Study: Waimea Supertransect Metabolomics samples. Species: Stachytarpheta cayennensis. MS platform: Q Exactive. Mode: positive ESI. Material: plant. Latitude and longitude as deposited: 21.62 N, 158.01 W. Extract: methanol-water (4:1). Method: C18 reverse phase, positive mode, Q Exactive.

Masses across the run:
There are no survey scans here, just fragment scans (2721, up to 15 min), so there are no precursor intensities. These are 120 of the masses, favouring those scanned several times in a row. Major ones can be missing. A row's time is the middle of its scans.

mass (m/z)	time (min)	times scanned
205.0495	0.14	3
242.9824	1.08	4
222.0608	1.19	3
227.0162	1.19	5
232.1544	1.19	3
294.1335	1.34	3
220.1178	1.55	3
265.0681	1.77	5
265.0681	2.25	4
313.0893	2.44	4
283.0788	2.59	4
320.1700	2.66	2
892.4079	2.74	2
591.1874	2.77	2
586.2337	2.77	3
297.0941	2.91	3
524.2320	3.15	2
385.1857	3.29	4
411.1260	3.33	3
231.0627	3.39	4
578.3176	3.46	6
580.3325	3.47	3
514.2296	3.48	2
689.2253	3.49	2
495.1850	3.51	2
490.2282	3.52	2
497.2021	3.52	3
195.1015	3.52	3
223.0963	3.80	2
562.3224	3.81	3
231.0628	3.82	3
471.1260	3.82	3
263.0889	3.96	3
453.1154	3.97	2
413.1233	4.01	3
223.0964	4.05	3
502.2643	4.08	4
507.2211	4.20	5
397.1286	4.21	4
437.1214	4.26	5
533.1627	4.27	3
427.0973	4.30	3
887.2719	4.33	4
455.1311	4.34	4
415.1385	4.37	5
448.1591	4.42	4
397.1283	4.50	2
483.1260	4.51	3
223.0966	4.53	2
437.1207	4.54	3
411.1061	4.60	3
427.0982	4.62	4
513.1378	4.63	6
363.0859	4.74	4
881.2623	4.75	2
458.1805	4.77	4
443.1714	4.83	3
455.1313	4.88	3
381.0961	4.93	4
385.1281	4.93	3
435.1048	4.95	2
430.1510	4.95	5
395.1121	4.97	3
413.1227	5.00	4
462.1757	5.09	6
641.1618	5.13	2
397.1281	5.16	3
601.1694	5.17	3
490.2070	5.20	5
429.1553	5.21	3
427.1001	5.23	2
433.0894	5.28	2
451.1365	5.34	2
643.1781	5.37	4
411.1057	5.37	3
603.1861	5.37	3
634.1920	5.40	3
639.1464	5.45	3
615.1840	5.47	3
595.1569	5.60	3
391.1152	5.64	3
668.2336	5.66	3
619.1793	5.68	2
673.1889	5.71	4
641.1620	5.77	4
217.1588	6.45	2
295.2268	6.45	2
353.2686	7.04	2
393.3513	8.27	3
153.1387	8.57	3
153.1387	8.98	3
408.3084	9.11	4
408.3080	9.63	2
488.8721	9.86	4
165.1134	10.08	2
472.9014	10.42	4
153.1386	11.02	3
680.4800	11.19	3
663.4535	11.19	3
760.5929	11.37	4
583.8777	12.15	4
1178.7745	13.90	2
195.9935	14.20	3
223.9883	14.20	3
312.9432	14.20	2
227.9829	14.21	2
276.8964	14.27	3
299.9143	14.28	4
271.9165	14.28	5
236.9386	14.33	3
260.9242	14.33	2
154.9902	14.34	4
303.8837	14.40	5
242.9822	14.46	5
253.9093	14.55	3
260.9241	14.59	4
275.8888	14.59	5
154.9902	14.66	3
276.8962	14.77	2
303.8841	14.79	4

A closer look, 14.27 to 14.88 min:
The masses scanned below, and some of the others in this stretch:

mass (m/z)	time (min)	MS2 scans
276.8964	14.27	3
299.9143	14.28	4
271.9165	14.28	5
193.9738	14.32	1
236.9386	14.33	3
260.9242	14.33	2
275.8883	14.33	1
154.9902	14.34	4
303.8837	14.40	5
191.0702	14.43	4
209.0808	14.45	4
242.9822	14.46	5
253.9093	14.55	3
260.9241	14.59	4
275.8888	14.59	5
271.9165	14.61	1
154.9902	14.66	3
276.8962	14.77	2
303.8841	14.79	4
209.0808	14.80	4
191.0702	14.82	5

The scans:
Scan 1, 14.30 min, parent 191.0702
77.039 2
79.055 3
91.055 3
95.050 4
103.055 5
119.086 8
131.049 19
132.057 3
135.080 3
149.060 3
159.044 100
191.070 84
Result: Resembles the [M+H-H2O]+ spectrum of Sinapyl alcohol (COc1cc(C=CCO)cc(OC)c1O, m/z 193.0859); the precursor differs by -H2. That gives C11H11O3+. The link is tentative.
Peaks:
- 191.070: C11H11O3+ (precursor)
- 159.044: C10H7O2+ loss of CH4O
- 149.060: C9H9O2+ loss of C2H2O
- 135.080: C9H11O+ loss of C2O2
- 131.049: C9H7O+ loss of C2H4O2
- 119.086: C9H11+ loss of C2O3
- 103.055: C8H7+ loss of C3H4O3
- 95.050: C6H7O+ loss of C5H4O2
- 91.055: C7H7+
- 79.055: C6H7+
- 77.039: C6H5+

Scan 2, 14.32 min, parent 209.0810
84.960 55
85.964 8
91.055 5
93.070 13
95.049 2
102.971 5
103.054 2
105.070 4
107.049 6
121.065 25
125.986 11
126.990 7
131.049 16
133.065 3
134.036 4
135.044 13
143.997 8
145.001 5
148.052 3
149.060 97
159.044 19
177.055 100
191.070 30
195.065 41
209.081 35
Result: Ion formula C11H13O4+; adduct and structure open. Confidence 1.00.
Peaks:
- 209.081: C11H13O4+ (precursor)
- 195.065: C10H11O4+ loss of CH2
- 191.070: C11H11O3+ loss of H2O
- 177.055: C10H9O3+ loss of CH4O
- 159.044: C10H7O2+
- 149.060: C9H9O2+ loss of C2H4O2
- 135.044: C8H7O2+ loss of C3H6O2
- 131.049: C9H7O+ loss of C2H6O3
- 121.065: C8H9O+ loss of C3H4O3
- 107.049: C7H7O+
- 93.070: C7H9+
- 91.055: C7H7+

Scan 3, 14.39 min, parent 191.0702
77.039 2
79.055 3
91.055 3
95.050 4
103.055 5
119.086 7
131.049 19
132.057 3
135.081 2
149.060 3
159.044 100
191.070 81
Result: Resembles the [M+H-H2O]+ spectrum of Sinapyl alcohol (COc1cc(C=CCO)cc(OC)c1O, m/z 193.0859); the precursor differs by -H2. That gives C11H11O3+. The scaffold is a hypothesis.
Peaks:
- 191.070: C11H11O3+ (precursor)
- 159.044: C10H7O2+ loss of CH4O
- 149.060: C9H9O2+ loss of C2H2O
- 135.081: C9H11O+ loss of C2O2
- 131.049: C9H7O+ loss of C2H4O2
- 119.086: C9H11+ loss of C2O3
- 103.055: C8H7+ loss of C3H4O3
- 95.050: C6H7O+ loss of C5H4O2
- 91.055: C7H7+
- 79.055: C6H7+
- 77.039: C6H5+

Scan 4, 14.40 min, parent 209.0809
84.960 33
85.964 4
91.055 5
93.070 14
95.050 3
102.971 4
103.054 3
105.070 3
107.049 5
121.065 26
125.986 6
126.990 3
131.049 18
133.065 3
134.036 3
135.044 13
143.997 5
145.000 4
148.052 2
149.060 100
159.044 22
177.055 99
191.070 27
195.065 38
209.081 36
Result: Ion formula C11H13O4+; adduct and structure open. Confidence 1.00.
Peaks:
- 209.081: C11H13O4+ (precursor)
- 195.065: C10H11O4+ loss of CH2
- 191.070: C11H11O3+ loss of H2O
- 177.055: C10H9O3+ loss of CH4O
- 159.044: C10H7O2+
- 149.060: C9H9O2+ loss of C2H4O2
- 135.044: C8H7O2+ loss of C3H6O2
- 131.049: C9H7O+ loss of C2H6O3
- 121.065: C8H9O+ loss of C3H4O3
- 107.049: C7H7O+
- 93.070: C7H9+
- 91.055: C7H7+

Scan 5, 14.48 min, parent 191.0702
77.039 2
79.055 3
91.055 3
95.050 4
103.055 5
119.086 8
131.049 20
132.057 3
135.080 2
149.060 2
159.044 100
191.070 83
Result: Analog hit: Sinapyl alcohol | COc1cc(C=CCO)cc(OC)c1O | [M+H-H2O]+ | delta -2.0157 | -H2. That gives C11H11O3+. Treat the relationship as a lead only.
Peaks:
- 191.070: C11H11O3+ (precursor)
- 159.044: C10H7O2+ loss of CH4O
- 149.060: C9H9O2+ loss of C2H2O
- 135.080: C9H11O+ loss of C2O2
- 131.049: C9H7O+ loss of C2H4O2
- 119.086: C9H11+ loss of C2O3
- 103.055: C8H7+ loss of C3H4O3
- 95.050: C6H7O+ loss of C5H4O2
- 91.055: C7H7+
- 79.055: C6H7+
- 77.039: C6H5+

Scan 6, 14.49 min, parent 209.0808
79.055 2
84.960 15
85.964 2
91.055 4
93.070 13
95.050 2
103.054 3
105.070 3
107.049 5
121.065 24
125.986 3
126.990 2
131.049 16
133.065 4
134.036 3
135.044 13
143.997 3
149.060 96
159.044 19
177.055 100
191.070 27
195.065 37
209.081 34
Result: Ion formula C11H13O4+; adduct and structure open. Confidence 1.00.
Peaks:
- 209.081: C11H13O4+ (precursor)
- 195.065: C10H11O4+ loss of CH2
- 191.070: C11H11O3+ loss of H2O
- 177.055: C10H9O3+ loss of CH4O
- 159.044: C10H7O2+
- 149.060: C9H9O2+ loss of C2H4O2
- 135.044: C8H7O2+ loss of C3H6O2
- 131.049: C9H7O+ loss of C2H6O3
- 121.065: C8H9O+ loss of C3H4O3
- 107.049: C7H7O+
- 93.070: C7H9+
- 91.055: C7H7+

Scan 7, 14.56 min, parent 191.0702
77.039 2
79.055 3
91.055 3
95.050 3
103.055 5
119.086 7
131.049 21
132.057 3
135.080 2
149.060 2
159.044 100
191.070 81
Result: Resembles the [M+H-H2O]+ spectrum of Sinapyl alcohol (COc1cc(C=CCO)cc(OC)c1O, m/z 193.0859); the precursor differs by -H2. That gives C11H11O3+. The scaffold is a hypothesis.
Peaks:
- 191.070: C11H11O3+ (precursor)
- 159.044: C10H7O2+ loss of CH4O
- 149.060: C9H9O2+ loss of C2H2O
- 135.080: C9H11O+ loss of C2O2
- 131.049: C9H7O+ loss of C2H4O2
- 119.086: C9H11+ loss of C2O3
- 103.055: C8H7+ loss of C3H4O3
- 95.050: C6H7O+ loss of C5H4O2
- 91.055: C7H7+
- 79.055: C6H7+
- 77.039: C6H5+

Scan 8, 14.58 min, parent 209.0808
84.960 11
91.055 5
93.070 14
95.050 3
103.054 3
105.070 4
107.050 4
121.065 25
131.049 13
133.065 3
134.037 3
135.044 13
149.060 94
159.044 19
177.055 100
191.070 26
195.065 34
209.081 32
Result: Ion formula C11H13O4+; adduct and structure open. Confidence 1.00.
Peaks:
- 209.081: C11H13O4+ (precursor)
- 195.065: C10H11O4+ loss of CH2
- 191.070: C11H11O3+ loss of H2O
- 177.055: C10H9O3+ loss of CH4O
- 159.044: C10H7O2+
- 149.060: C9H9O2+ loss of C2H4O2
- 135.044: C8H7O2+ loss of C3H6O2
- 131.049: C9H7O+ loss of C2H6O3
- 121.065: C8H9O+ loss of C3H4O3
- 107.050: C7H7O+
- 93.070: C7H9+
- 91.055: C7H7+

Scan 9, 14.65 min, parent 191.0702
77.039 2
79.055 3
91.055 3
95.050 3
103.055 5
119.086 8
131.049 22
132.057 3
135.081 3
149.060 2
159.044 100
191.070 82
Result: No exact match. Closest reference: Sinapyl alcohol, COc1cc(C=CCO)cc(OC)c1O ([M+H-H2O]+ 193.0859), shifted by -2.0157 (-H2). Ion formula C11H11O3+. Treat the relationship as a lead only.
Peaks:
- 191.070: C11H11O3+ (precursor)
- 159.044: C10H7O2+ loss of CH4O
- 149.060: C9H9O2+ loss of C2H2O
- 135.081: C9H11O+ loss of C2O2
- 131.049: C9H7O+ loss of C2H4O2
- 119.086: C9H11+ loss of C2O3
- 103.055: C8H7+ loss of C3H4O3
- 95.050: C6H7O+ loss of C5H4O2
- 91.055: C7H7+
- 79.055: C6H7+
- 77.039: C6H5+

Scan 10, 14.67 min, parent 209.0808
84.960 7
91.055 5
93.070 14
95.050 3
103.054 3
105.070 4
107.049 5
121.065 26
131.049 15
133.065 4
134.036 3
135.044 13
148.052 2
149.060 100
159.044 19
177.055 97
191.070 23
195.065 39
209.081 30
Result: Ion formula C11H13O4+; adduct and structure open. Confidence 1.00.
Peaks:
- 209.081: C11H13O4+ (precursor)
- 195.065: C10H11O4+ loss of CH2
- 191.070: C11H11O3+ loss of H2O
- 177.055: C10H9O3+ loss of CH4O
- 159.044: C10H7O2+
- 149.060: C9H9O2+ loss of C2H4O2
- 135.044: C8H7O2+ loss of C3H6O2
- 131.049: C9H7O+ loss of C2H6O3
- 121.065: C8H9O+ loss of C3H4O3
- 107.049: C7H7O+
- 93.070: C7H9+
- 91.055: C7H7+

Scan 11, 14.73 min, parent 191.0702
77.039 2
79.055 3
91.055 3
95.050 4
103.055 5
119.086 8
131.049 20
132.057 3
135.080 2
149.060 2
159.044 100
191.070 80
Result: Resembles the [M+H-H2O]+ spectrum of Sinapyl alcohol (COc1cc(C=CCO)cc(OC)c1O, m/z 193.0859); the precursor differs by -H2. That gives C11H11O3+. The link is tentative.
Peaks:
- 191.070: C11H11O3+ (precursor)
- 159.044: C10H7O2+ loss of CH4O
- 149.060: C9H9O2+ loss of C2H2O
- 135.080: C9H11O+ loss of C2O2
- 131.049: C9H7O+ loss of C2H4O2
- 119.086: C9H11+ loss of C2O3
- 103.055: C8H7+ loss of C3H4O3
- 95.050: C6H7O+ loss of C5H4O2
- 91.055: C7H7+
- 79.055: C6H7+
- 77.039: C6H5+

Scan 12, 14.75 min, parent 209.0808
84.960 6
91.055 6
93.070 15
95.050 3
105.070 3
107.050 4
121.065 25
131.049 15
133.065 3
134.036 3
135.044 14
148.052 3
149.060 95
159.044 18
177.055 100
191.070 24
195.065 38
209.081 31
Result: Ion formula C11H13O4+; adduct and structure open. Confidence 1.00.
Peaks:
- 209.081: C11H13O4+ (precursor)
- 195.065: C10H11O4+ loss of CH2
- 191.070: C11H11O3+ loss of H2O
- 177.055: C10H9O3+ loss of CH4O
- 159.044: C10H7O2+
- 149.060: C9H9O2+ loss of C2H4O2
- 135.044: C8H7O2+ loss of C3H6O2
- 131.049: C9H7O+ loss of C2H6O3
- 121.065: C8H9O+ loss of C3H4O3
- 107.050: C7H7O+
- 93.070: C7H9+
- 91.055: C7H7+

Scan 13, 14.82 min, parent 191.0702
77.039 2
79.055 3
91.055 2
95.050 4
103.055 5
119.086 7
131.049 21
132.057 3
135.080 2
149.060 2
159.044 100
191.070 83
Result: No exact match. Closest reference: Sinapyl alcohol, COc1cc(C=CCO)cc(OC)c1O ([M+H-H2O]+ 193.0859), shifted by -2.0157 (-H2). That gives C11H11O3+. The link is tentative.
Peaks:
- 191.070: C11H11O3+ (precursor)
- 159.044: C10H7O2+ loss of CH4O
- 149.060: C9H9O2+ loss of C2H2O
- 135.080: C9H11O+ loss of C2O2
- 131.049: C9H7O+ loss of C2H4O2
- 119.086: C9H11+ loss of C2O3
- 103.055: C8H7+ loss of C3H4O3
- 95.050: C6H7O+ loss of C5H4O2
- 91.055: C7H7+
- 79.055: C6H7+
- 77.039: C6H5+

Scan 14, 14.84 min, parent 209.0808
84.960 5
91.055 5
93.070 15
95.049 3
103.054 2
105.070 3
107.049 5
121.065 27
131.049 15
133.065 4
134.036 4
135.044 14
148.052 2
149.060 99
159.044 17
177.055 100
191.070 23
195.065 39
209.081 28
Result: Ion formula C11H13O4+; adduct and structure open. Confidence 1.00.
Peaks:
- 209.081: C11H13O4+ (precursor)
- 195.065: C10H11O4+ loss of CH2
- 191.070: C11H11O3+ loss of H2O
- 177.055: C10H9O3+ loss of CH4O
- 159.044: C10H7O2+
- 149.060: C9H9O2+ loss of C2H4O2
- 135.044: C8H7O2+ loss of C3H6O2
- 133.065: C9H9O+ loss of C2H4O3
- 131.049: C9H7O+ loss of C2H6O3
- 121.065: C8H9O+ loss of C3H4O3
- 107.049: C7H7O+
- 93.070: C7H9+
- 91.055: C7H7+

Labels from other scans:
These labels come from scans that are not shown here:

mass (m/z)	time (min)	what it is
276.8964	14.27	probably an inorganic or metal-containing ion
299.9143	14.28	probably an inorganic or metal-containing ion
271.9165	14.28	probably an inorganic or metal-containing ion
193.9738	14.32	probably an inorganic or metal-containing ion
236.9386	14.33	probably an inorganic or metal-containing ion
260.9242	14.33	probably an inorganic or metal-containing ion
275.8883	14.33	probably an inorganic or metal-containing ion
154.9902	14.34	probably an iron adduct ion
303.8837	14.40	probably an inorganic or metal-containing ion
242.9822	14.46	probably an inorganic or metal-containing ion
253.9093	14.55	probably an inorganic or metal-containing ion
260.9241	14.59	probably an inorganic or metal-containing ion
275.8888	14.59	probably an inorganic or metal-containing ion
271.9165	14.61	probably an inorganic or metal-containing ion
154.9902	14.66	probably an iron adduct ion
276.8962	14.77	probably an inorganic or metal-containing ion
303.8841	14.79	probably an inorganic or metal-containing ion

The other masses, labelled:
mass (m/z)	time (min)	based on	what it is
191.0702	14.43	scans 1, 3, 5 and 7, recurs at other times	C11H11O3+ (perhaps background, or a peak's tail)
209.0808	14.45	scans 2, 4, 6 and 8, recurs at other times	C11H13O4+ (perhaps background, or a peak's tail)
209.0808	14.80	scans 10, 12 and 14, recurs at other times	C11H13O4+ (perhaps background, or a peak's tail)
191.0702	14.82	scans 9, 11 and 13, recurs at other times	C11H11O3+ (perhaps background, or a peak's tail)